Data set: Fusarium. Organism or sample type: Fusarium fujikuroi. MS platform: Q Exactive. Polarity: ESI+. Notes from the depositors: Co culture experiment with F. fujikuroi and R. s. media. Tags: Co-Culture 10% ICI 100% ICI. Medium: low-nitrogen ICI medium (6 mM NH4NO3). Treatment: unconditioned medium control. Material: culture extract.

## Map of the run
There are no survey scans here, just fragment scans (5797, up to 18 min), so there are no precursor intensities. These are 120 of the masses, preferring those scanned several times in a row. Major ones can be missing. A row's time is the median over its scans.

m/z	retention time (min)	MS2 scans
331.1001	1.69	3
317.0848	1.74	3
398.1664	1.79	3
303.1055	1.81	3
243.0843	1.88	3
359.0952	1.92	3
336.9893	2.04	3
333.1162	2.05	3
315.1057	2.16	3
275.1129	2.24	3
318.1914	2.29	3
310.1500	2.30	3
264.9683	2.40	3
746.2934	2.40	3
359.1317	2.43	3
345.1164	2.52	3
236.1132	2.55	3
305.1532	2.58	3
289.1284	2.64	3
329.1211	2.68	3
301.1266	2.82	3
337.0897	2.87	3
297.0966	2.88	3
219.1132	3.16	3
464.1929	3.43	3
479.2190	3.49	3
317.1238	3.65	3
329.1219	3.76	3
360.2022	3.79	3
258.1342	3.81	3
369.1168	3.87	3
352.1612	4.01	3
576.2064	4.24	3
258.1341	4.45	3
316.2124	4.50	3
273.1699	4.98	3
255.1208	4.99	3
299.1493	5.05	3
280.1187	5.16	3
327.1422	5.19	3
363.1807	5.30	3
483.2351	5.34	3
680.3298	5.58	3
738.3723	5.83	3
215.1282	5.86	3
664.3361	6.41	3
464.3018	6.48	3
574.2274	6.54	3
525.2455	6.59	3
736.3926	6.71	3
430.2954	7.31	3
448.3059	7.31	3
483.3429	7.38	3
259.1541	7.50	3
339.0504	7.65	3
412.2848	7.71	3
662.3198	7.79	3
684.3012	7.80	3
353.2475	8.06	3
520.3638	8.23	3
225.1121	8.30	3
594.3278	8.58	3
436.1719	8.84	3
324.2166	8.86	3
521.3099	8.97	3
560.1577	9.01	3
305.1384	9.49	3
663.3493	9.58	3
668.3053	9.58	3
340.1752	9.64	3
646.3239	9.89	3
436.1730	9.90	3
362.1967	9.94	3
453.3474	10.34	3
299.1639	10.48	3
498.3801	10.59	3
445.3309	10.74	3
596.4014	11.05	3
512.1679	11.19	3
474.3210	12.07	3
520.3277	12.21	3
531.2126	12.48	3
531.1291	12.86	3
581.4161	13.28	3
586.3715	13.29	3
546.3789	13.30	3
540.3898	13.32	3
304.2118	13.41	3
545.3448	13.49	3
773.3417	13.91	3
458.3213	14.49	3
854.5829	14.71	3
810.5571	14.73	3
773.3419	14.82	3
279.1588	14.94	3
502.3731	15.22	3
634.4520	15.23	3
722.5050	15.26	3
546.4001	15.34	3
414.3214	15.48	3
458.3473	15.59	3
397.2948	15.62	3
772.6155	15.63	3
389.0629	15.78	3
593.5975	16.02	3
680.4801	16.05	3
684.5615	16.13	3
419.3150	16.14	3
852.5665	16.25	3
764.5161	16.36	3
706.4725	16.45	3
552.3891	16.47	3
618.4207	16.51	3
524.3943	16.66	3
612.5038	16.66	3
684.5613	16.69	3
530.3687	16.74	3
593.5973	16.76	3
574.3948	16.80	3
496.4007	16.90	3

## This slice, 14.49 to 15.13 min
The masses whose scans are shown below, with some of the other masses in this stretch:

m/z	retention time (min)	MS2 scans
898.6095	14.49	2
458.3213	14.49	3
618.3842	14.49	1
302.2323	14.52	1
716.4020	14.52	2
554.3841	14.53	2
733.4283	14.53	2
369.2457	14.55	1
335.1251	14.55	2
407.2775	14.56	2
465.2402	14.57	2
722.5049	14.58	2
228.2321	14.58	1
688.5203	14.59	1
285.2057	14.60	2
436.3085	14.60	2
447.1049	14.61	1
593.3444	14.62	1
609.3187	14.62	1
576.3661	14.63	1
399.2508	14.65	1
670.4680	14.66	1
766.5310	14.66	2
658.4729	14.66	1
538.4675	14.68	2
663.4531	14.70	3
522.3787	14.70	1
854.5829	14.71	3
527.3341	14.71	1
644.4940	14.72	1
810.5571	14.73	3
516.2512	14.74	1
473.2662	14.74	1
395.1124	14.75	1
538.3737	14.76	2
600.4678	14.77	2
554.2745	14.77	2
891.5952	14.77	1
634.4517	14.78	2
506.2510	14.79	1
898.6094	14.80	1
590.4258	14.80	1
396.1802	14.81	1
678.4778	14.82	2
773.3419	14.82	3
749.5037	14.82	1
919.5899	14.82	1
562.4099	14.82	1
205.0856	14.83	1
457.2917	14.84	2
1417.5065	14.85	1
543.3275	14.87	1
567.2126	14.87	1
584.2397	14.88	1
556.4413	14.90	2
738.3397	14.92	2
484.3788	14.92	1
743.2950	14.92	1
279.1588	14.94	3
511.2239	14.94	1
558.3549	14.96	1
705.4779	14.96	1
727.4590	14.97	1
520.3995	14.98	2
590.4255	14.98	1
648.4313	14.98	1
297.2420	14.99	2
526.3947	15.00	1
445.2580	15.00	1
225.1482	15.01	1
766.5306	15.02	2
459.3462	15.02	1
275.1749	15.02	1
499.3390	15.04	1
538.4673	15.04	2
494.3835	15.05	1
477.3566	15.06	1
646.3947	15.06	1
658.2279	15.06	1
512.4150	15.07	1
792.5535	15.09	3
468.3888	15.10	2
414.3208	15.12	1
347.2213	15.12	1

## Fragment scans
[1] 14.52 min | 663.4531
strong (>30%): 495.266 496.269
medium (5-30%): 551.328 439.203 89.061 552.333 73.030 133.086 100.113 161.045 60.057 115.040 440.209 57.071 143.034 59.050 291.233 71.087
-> [M+H]+ of C42H63O4P; a weak lead is Tris(2,4-di-tert-butylphenyl)phosphate, CC(C)(C)c1ccc(OP(=O)(Oc2ccc(C(C)(C)C)cc2C(C)(C)C)Oc2ccc(C(C)(C)C)cc2C(C)(C)C)c(C(C)(C)C)c1 or something close to it. Class: Organic phosphoric acids and derivatives.
Chance of each structure for C42H63O4P [M+H]+: 0.43 Tris(2,4-di-tert-butylphenyl)phosphate, CC(C)(C)c1ccc(OP(=O)(Oc2ccc(C(C)(C)C)cc2C(C)(C)C)Oc2ccc(C(C)(C)C)cc2C(C)(C)C)c(C(C)(C)C)c1; 0.11 tris(2,6-ditert-butylphenyl) phosphate, CC(C)(C)c1cccc(C(C)(C)C)c1OP(=O)(Oc1c(C(C)(C)C)cccc1C(C)(C)C)Oc1c(C(C)(C)C)cccc1C(C)(C)C; 0.08 tris(2,3-ditert-butylphenyl) phosphate, CC(C)(C)c1cccc(OP(=O)(Oc2cccc(C(C)(C)C)c2C(C)(C)C)Oc2cccc(C(C)(C)C)c2C(C)(C)C)c1C(C)(C)C; 0.04 tris(2,5-ditert-butylphenyl) phosphate, CC(C)(C)c1ccc(C(C)(C)C)c(OP(=O)(Oc2cc(C(C)(C)C)ccc2C(C)(C)C)Oc2cc(C(C)(C)C)ccc2C(C)(C)C)c1; 0.34 not listed
Peak assignments: 551.328: C34H48O4P+; 495.266: C30H40O4P+; 439.203: C26H32O4P+; 71.087: C5H11+; 59.050: C3H7O+; 57.071: C4H9+

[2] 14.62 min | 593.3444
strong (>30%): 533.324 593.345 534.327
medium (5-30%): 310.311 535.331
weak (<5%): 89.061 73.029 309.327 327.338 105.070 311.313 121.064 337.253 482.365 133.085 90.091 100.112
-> Ion C34H50NaO7+, likely [M+Na]+ of C34H50O7; structure open.
Peak assignments: 593.345: precursor; 533.324: C32H46NaO5+

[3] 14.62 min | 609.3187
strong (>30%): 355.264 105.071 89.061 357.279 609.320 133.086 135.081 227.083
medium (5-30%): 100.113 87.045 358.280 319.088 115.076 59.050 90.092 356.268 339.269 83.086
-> Appears at about the same time as scan 2, and the two masses fit one molecule, C34H50O7, as [M+Na]+ there and [M+K]+ here. Going by this scan only: By mass alone: 105.071 C8H9+, 100.113 C6H14N+, 90.092 C4H12NO+, 89.061 C4H9O2+, 87.045 C4H7O2+, 83.086 C6H11+, 59.050 C3H7O+. No confident formula. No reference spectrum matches.

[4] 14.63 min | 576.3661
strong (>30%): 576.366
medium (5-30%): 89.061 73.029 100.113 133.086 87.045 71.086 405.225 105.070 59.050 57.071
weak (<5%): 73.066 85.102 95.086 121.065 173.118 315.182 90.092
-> Ion C34H51NNaO5+, likely [M+Na]+ of C34H51NO5; structure open. Class: Steroids and steroid derivatives. This ion alone may not settle the call.
Peak assignments: 576.366: precursor; 173.118: C9H17O3+; 121.065: C8H9O+; 105.070: C8H9+; 100.113: C6H14N+; 95.086: C7H11+; 90.092: C4H12NO+; 87.045: C4H7O2+; 85.102: C6H13+; 73.066: C4H9O+; 73.029: C3H5O2+; 71.086: C5H11+; 59.050: C3H7O+; 57.071: C4H9+

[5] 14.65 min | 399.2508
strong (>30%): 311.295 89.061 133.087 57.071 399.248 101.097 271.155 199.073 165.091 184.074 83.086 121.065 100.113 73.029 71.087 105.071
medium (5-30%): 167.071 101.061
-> By mass alone: 133.087 C6H13O3+, 105.071 C8H9+, 101.097 C6H13O+, 101.061 C5H9O2+, 100.113 C6H14N+, 89.061 C4H9O2+, 83.086 C6H11+, 73.029 C3H5O2+, 71.087 C5H11+, 57.071 C4H9+. No confident formula. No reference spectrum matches.

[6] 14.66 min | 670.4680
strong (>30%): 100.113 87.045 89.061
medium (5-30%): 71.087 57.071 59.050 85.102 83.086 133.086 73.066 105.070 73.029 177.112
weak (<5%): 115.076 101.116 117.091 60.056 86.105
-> Candidate ion formulas, none certain: C40H64NO7+, score 0.50. Top candidate: [M+H]+ of C40H63NO7. Under C40H64NO7+: peaks explained: 105.070 C8H9+, 100.113 C6H14N+, 87.045 C4H7O2+, 85.102 C6H13+, 83.086 C6H11+, 73.066 C4H9O+, 73.029 C3H5O2+, 71.087 C5H11+. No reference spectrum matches.

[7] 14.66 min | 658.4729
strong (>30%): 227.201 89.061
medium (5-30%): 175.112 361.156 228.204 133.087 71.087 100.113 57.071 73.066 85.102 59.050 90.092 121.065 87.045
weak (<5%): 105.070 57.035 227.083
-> [M+NH4]+ of C32H64O12; a weak lead is CCCCCCCCCCCC(=O)OCCOCCOCCOCCOCCOCCOCCOCCOCCOCCO or something close to it. Class: Fatty Acyls.
Peak assignments: 227.201: C14H27O2+; 175.112: C12H15O+; 133.087: C6H13O3+; 121.065: C8H9O+; 105.070: C8H9+; 89.061: C4H9O2+; 87.045: C4H7O2+; 85.102: C6H13+; 73.066: C4H9O+; 71.087: C5H11+; 59.050: C3H7O+

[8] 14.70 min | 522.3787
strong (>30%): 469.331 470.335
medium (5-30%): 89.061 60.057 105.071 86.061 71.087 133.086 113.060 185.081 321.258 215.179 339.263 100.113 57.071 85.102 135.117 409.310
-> Ion C30H52NO6+, likely [M+NH4]+ of C30H48O6; structure open. Class: Steroids and steroid derivatives.
Peak assignments: 469.331: C30H45O4+; 409.310: C28H41O2+; 215.179: C16H23+; 185.081: C9H13O4+; 135.117: C10H15+; 113.060: C6H9O2+; 105.071: C8H9+; 85.102: C6H13+; 71.087: C5H11+; 57.071: C4H9+

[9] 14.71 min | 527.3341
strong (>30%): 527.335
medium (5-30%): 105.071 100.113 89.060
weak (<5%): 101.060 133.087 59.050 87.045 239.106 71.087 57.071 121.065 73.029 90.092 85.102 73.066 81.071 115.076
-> Elutes with scan 8, and together they fit one molecule, C30H48O6, as [M+NH4]+ there and [M+Na]+ here. Going by this scan only: By mass alone: 133.087 C6H13O3+, 121.065 C8H9O+, 105.071 C8H9+, 101.060 C5H9O2+, 100.113 C6H14N+, 90.092 C4H12NO+, 89.060 C4H9O2+, 87.045 C4H7O2+, 85.102 C6H13+, 81.071 C6H9+, 73.066 C4H9O+, 73.029 C3H5O2+, 71.087 C5H11+, 57.071 C4H9+. Candidate ion formulas, none certain: C27H47N2O8+, score 0.09. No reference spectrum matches.

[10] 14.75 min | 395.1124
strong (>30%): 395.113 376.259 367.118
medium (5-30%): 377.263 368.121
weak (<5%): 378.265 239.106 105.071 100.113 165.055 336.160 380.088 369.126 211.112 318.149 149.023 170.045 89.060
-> Best ion formula, uncertain: C22H19O7+.

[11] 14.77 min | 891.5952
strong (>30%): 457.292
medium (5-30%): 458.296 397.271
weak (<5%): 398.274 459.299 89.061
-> Composition C52H84NaO10+; not identified further.
Peak assignments: 397.271: C24H38NaO3+

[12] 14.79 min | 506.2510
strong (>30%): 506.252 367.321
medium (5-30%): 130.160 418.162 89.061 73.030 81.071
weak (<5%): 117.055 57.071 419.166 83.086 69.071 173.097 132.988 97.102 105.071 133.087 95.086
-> By mass alone: 133.087 C6H13O3+, 130.160 C8H20N+, 117.055 C5H9O3+, 105.071 C8H9+, 97.102 C7H13+, 95.086 C7H11+, 89.061 C4H9O2+, 83.086 C6H11+, 81.071 C6H9+, 73.030 C3H5O2+, 69.071 C5H9+, 57.071 C4H9+. No confident formula. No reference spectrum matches.

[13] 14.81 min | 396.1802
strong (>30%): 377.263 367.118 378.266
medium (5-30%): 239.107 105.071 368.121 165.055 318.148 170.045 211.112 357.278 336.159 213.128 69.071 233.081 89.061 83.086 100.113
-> Precursor loses C2H4O2 to 336.159. By mass alone: 105.071 C8H9+, 100.113 C6H14N+, 89.061 C4H9O2+, 83.086 C6H11+, 69.071 C5H9+. No confident formula. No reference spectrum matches.

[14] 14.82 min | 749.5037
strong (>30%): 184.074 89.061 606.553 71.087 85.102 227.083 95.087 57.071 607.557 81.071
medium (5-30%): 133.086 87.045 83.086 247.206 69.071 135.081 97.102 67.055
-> By mass alone: 97.102 C7H13+, 95.087 C7H11+, 89.061 C4H9O2+, 87.045 C4H7O2+, 85.102 C6H13+, 83.086 C6H11+, 81.071 C6H9+, 71.087 C5H11+, 69.071 C5H9+, 67.055 C5H7+, 57.071 C4H9+. No confident formula. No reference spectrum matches.

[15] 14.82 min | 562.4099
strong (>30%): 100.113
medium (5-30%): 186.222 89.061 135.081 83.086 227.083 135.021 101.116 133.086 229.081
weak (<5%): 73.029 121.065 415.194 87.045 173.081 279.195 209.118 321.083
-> Best ion formula, uncertain: C33H56NO6+.
Peak assignments: 186.222: C12H28N+; 135.081: C9H11O+; 100.113: C6H14N+; 83.086: C6H11+

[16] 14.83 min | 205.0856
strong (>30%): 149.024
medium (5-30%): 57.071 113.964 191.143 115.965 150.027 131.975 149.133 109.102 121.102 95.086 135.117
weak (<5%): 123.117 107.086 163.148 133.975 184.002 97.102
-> Precursor loses C4H8 to 149.024. Candidate ion formulas, none certain: C12H13O3+, score 0.80. Under C12H13O3+: assigned product ions: 149.024 C8H5O3+, 121.102 C9H13+, 57.071 C4H9+. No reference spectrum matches.

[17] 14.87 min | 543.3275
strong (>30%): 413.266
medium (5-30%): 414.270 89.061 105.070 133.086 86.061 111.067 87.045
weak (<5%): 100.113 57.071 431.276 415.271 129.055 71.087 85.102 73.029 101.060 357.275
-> Ion C30H48NaO7+, likely [M+Na]+ of C30H48O7; structure open. This ion alone may not settle the call.
Peak assignments: 413.266: C24H38NaO4+; 105.070: C8H9+; 87.045: C4H7O2+

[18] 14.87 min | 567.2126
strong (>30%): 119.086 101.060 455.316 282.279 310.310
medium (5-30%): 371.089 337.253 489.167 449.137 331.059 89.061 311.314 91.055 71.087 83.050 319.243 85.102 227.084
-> Precursor loses C6H6 to 489.167. By mass alone: 119.086 C9H11+, 101.060 C5H9O2+, 91.055 C7H7+, 89.061 C4H9O2+, 85.102 C6H13+, 83.050 C5H7O+, 71.087 C5H11+. No confident formula. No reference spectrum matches.

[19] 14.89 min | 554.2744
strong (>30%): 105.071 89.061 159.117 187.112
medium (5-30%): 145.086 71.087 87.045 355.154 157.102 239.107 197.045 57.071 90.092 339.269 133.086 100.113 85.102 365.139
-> Best ion formula, uncertain: C31H40NO8+.
Peak assignments: 365.139: C22H21O5+; 355.154: C21H23O5+; 339.269: C24H35O+; 239.107: C16H15O2+; 197.045: C9H9O5+; 187.112: C13H15O+; 159.117: C12H15+; 157.102: C12H13+; 145.086: C7H13O3+; 105.071: C8H9+; 87.045: C4H7O2+; 85.102: C6H13+; 71.087: C5H11+; 57.071: C4H9+

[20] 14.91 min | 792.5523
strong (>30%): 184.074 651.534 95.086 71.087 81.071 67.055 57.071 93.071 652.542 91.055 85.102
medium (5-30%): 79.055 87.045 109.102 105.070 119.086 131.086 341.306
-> Best ion formula, uncertain: C45H79NO8P+. Class: Glycerophospholipids.
Peak assignments: 341.306: C21H41O3+; 184.074: C5H15NO4P+; 131.086: C10H11+; 119.086: C9H11+; 109.102: C8H13+; 105.070: C8H9+; 95.086: C7H11+; 93.071: C7H9+; 91.055: C7H7+; 87.045: C4H7O2+; 85.102: C6H13+; 81.071: C6H9+; 79.055: C6H7+; 71.087: C5H11+; 67.055: C5H7+; 57.071: C4H9+

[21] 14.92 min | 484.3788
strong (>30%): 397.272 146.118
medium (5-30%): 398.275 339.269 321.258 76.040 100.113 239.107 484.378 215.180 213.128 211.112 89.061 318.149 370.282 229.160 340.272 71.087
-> By mass alone: 100.113 C6H14N+, 89.061 C4H9O2+, 76.040 C2H6NO2+, 71.087 C5H11+. No confident formula. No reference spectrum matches.

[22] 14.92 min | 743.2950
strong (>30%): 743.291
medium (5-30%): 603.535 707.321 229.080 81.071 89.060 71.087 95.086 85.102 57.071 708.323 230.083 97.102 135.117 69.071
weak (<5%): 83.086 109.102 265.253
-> Precursor loses HCl to 707.321. By mass alone: 135.117 C10H15+, 109.102 C8H13+, 97.102 C7H13+, 95.086 C7H11+, 89.060 C4H9O2+, 85.102 C6H13+, 83.086 C6H11+, 81.071 C6H9+, 71.087 C5H11+, 69.071 C5H9+, 57.071 C4H9+. No confident formula. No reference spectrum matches.

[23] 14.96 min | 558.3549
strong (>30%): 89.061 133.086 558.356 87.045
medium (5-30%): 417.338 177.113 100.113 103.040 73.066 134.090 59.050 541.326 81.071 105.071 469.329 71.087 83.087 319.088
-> Ion C31H53KNO5+, likely [M+K]+ of C31H53NO5; structure open. Class: Steroids and steroid derivatives. This ion alone may not settle the call.
Peak assignments: 558.356: precursor; 469.329: C25H50KO5+; 417.338: C27H45O3+; 105.071: C8H9+; 103.040: C4H7O3+; 100.113: C6H14N+; 87.045: C4H7O2+; 83.087: C6H11+; 81.071: C6H9+; 73.066: C4H9O+; 71.087: C5H11+

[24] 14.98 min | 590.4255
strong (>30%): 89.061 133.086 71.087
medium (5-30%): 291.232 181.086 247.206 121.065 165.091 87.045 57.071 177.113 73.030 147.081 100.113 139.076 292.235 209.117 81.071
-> [M+NH4]+ of C31H56O9; a weak lead is CCCCCCCCCc1ccc(OCCOCCOCCOCCOCCOCCOCCOCCO)cc1 or something close to it. Class: Phenol ethers.
Chance of each structure for C31H56O9 [M+NH4]+: 0.42 CCCCCCCCCc1ccc(OCCOCCOCCOCCOCCOCCOCCOCCO)cc1; 0.07 CCCCCCC(C)(C)c1ccc(OCCOCCOCCOCCOCCOCCOCCOCCO)cc1; 0.03 CCC(C)CCC(CC)c1ccc(OCCOCCOCCOCCOCCOCCOCCOCCO)cc1; 0.48 not listed
Peak assignments: 291.232: C19H31O2+; 247.206: C17H27O+; 209.117: C12H17O3+; 181.086: C10H13O3+; 165.091: C10H13O2+; 147.081: C10H11O+; 139.076: C8H11O2+; 121.065: C8H9O+; 87.045: C4H7O2+; 81.071: C6H9+; 73.030: C3H5O2+; 71.087: C5H11+; 57.071: C4H9+

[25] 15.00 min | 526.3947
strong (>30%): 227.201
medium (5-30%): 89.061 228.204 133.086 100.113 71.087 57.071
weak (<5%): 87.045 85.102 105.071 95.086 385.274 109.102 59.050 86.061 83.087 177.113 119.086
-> [M+NH4]+ of C26H52O9; a weak lead is CCCCCCCCCCCC(=O)OCCOCCOCCOCCOCCOCCOCCO or something close to it.
Peak assignments: 227.201: C14H27O2+; 133.086: C6H13O3+; 89.061: C4H9O2+; 87.045: C4H7O2+; 85.102: C6H13+; 71.087: C5H11+; 57.071: C4H9+

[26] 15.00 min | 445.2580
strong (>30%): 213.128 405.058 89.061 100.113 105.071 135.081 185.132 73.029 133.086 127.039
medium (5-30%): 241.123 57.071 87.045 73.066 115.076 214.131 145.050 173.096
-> Ion C26H37O6+, likely [M+H]+ of C26H36O6; structure open.
Peak assignments: 241.123: C16H17O2+; 213.128: C15H17O+; 185.132: C14H17+; 173.096: C12H13O+; 145.050: C6H9O4+; 135.081: C9H11O+; 127.039: C6H7O3+; 115.076: C6H11O2+; 105.071: C8H9+; 87.045: C4H7O2+; 73.066: C4H9O+; 73.029: C3H5O2+; 57.071: C4H9+

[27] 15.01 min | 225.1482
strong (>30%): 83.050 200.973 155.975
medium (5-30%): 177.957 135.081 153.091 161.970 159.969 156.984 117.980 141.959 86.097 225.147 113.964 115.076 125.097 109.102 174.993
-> By mass alone: 109.102 C8H13+, 86.097 C5H12N+, 83.050 C5H7O+. No confident formula. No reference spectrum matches.

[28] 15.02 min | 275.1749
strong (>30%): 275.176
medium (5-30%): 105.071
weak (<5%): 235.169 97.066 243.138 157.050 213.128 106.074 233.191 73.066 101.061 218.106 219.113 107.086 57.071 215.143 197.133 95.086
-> Best ion formula, uncertain: C16H23N2O2+.
Peak assignments: 275.176: precursor; 235.169: C15H23O2+; 219.113: C12H15N2O2+; 218.106: C12H14N2O2+•; 215.143: C15H19O+; 213.128: C15H17O+; 197.133: C15H17+; 107.086: C8H11+; 105.071: C8H9+; 101.061: C5H9O2+; 97.066: C6H9O+; 95.086: C7H11+; 73.066: C4H9O+; 57.071: C4H9+

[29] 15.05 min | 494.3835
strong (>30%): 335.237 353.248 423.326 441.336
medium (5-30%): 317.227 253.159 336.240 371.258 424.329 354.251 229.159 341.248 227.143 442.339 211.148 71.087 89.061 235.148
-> Composition C29H52NO5+; not identified further. Some main peaks are unassigned, so the spectrum may be mixed.

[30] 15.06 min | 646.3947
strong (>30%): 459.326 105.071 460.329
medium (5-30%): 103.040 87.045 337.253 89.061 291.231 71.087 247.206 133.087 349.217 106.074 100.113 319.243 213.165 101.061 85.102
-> By mass alone: 133.087 C6H13O3+, 105.071 C8H9+, 103.040 C4H7O3+, 101.061 C5H9O2+, 100.113 C6H14N+, 89.061 C4H9O2+, 87.045 C4H7O2+, 85.102 C6H13+, 71.087 C5H11+. No confident formula. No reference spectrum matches.

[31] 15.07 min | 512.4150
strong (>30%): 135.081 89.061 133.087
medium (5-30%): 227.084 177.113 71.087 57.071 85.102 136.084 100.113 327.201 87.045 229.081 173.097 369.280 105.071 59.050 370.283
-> [M+NH4]+ of C26H54O8; a weak lead is Dodecylheptaglycol, CCCCCCCCCCCCOCCOCCOCCOCCOCCOCCOCCO or something close to it.
Peak assignments: 327.201: C14H31O8+; 177.113: C8H17O4+; 173.097: C12H13O+; 135.081: C9H11O+; 133.087: C6H13O3+; 105.071: C8H9+; 89.061: C4H9O2+; 87.045: C4H7O2+; 85.102: C6H13+; 71.087: C5H11+; 59.050: C3H7O+; 57.071: C4H9+

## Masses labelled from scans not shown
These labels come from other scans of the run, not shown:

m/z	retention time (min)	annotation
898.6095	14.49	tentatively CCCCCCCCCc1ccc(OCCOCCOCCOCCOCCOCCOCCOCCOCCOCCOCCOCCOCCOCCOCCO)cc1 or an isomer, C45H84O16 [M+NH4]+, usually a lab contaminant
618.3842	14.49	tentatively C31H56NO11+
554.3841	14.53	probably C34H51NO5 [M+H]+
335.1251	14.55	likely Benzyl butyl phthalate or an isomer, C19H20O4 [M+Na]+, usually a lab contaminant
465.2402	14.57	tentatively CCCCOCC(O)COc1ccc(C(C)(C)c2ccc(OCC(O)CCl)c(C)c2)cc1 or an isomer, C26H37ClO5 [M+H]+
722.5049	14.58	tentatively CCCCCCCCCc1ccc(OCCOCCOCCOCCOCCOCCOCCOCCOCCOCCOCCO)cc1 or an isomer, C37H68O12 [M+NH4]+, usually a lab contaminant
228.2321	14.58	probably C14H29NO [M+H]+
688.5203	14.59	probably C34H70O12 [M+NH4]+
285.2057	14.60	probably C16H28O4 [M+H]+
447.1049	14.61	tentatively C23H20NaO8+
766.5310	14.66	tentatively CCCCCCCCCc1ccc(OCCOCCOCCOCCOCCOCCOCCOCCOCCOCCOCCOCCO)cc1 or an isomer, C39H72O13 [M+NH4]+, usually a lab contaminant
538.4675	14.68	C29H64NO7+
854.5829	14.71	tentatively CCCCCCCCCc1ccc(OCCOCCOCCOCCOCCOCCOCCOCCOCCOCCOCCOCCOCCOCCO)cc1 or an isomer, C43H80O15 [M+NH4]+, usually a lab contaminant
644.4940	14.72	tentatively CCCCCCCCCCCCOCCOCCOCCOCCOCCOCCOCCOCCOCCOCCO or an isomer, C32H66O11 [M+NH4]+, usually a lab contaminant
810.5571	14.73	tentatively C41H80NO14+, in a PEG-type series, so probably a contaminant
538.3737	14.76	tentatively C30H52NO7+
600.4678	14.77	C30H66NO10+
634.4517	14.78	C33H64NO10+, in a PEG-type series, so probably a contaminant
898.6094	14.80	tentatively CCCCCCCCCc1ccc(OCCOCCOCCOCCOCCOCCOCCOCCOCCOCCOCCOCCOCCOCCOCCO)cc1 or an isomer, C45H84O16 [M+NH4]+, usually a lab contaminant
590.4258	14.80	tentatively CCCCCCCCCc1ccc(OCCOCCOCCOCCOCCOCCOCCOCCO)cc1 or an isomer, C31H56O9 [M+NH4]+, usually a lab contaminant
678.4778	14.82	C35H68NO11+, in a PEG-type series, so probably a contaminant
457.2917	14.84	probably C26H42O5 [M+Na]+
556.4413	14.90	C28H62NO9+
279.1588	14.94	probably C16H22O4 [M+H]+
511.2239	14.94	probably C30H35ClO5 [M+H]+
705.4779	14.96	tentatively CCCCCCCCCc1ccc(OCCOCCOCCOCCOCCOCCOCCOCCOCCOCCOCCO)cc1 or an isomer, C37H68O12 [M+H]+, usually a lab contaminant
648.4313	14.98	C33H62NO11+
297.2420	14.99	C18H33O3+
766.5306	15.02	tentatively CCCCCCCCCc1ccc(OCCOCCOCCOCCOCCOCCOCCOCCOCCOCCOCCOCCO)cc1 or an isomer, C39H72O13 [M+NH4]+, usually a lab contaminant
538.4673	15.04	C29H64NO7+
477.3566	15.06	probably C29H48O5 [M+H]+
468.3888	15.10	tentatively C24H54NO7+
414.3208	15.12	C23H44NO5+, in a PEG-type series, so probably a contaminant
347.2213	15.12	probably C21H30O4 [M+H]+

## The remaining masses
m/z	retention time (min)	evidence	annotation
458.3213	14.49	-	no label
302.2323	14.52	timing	probably [M+NH4]+ of the molecule that gives 285.2057 (C16H28O4)
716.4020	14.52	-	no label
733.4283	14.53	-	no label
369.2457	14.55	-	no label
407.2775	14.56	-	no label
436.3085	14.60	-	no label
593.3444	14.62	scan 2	probably C34H50O7 [M+Na]+
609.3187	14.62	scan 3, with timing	probably [M+K]+ of the molecule that gives 593.3444 (C34H50O7)
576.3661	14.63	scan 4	probably C34H51NO5 [M+Na]+
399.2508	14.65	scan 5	no label
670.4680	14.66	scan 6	no label
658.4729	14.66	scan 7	tentatively CCCCCCCCCCCC(=O)OCCOCCOCCOCCOCCOCCOCCOCCOCCOCCO or an isomer, C32H64O12 [M+NH4]+, usually a lab contaminant
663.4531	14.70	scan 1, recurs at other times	tentatively Tris(2,4-di-tert-butylphenyl)phosphate or an isomer, C42H63O4P [M+H]+, usually a lab contaminant (perhaps background, or a peak's tail)
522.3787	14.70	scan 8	probably C30H48O6 [M+NH4]+
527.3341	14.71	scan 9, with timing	probably [M+Na]+ of the molecule that gives 522.3787 (C30H48O6)
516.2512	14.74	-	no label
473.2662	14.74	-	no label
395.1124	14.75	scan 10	tentatively C22H19O7+
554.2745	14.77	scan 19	tentatively C31H40NO8+
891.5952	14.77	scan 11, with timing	probably [2M+Na]+ of the molecule that gives 457.2917 (C26H42O5)
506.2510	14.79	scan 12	no label
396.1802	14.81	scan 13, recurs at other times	no label (perhaps background, or a peak's tail)
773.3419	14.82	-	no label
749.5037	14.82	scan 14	no label
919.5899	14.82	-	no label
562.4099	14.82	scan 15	tentatively C33H56NO6+
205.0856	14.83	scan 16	no label
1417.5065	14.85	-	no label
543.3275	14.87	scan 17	probably C30H48O7 [M+Na]+
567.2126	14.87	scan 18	no label
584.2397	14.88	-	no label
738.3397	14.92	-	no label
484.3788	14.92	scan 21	no label
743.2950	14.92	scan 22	no label
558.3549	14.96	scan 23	probably C31H53NO5 [M+K]+
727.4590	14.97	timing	probably [M+Na]+ of the molecule that gives 705.4779 (C37H68O12), usually a lab contaminant
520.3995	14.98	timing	probably [M+H]+ of the molecule that gives 558.3549 (C31H53NO5)
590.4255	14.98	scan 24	tentatively CCCCCCCCCc1ccc(OCCOCCOCCOCCOCCOCCOCCOCCO)cc1 or an isomer, C31H56O9 [M+NH4]+, usually a lab contaminant
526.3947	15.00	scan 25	tentatively CCCCCCCCCCCC(=O)OCCOCCOCCOCCOCCOCCOCCO or an isomer, C26H52O9 [M+NH4]+, usually a lab contaminant
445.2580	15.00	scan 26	probably C26H36O6 [M+H]+
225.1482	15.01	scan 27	no label
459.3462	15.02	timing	probably [M+H-H2O]+ of the molecule that gives 477.3566 (C29H48O5)
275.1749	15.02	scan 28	tentatively C16H23N2O2+
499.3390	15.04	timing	probably [M+Na]+ of the molecule that gives 477.3566 (C29H48O5)
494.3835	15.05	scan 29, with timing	probably [M+NH4]+ of the molecule that gives 477.3566 (C29H48O5)
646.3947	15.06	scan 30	no label
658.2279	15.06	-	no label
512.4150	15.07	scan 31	tentatively Dodecylheptaglycol or an isomer, C26H54O8 [M+NH4]+, usually a lab contaminant
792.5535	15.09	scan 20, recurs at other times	tentatively C45H79NO8P+ (perhaps background, or a peak's tail)

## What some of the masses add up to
- At 14.60 min, 2 masses probably come from one molecule, C16H28O4: 285.2057 [M+H]+ and 302.2323 [M+NH4]+.
- At 14.62 min, 2 masses probably come from one molecule, C34H50O7: 593.3444 [M+Na]+ and 609.3187 [M+K]+.
- At 14.70 min, 2 masses probably come from one molecule, C30H48O6: 522.3787 [M+NH4]+ and 527.3341 [M+Na]+.
- At 14.84 min, 2 masses probably come from one molecule, C26H42O5: 457.2917 [M+Na]+ and 891.5952 [2M+Na]+.
- At 14.96 min, 2 masses probably come from one molecule, C31H53NO5: 558.3549 [M+K]+ and 520.3995 [M+H]+.
- At 14.96 min, 2 masses probably come from one molecule, tentatively CCCCCCCCCc1ccc(OCCOCCOCCOCCOCCOCCOCCOCCOCCOCCOCCO)cc1 or an isomer (C37H68O12), usually a lab contaminant: 705.4779 [M+H]+ and 727.4590 [M+Na]+.
- At 15.06 min, 4 masses probably come from one molecule, C29H48O5: 477.3566 [M+H]+, 499.3390 [M+Na]+, 494.3835 [M+NH4]+ and 459.3462 [M+H-H2O]+.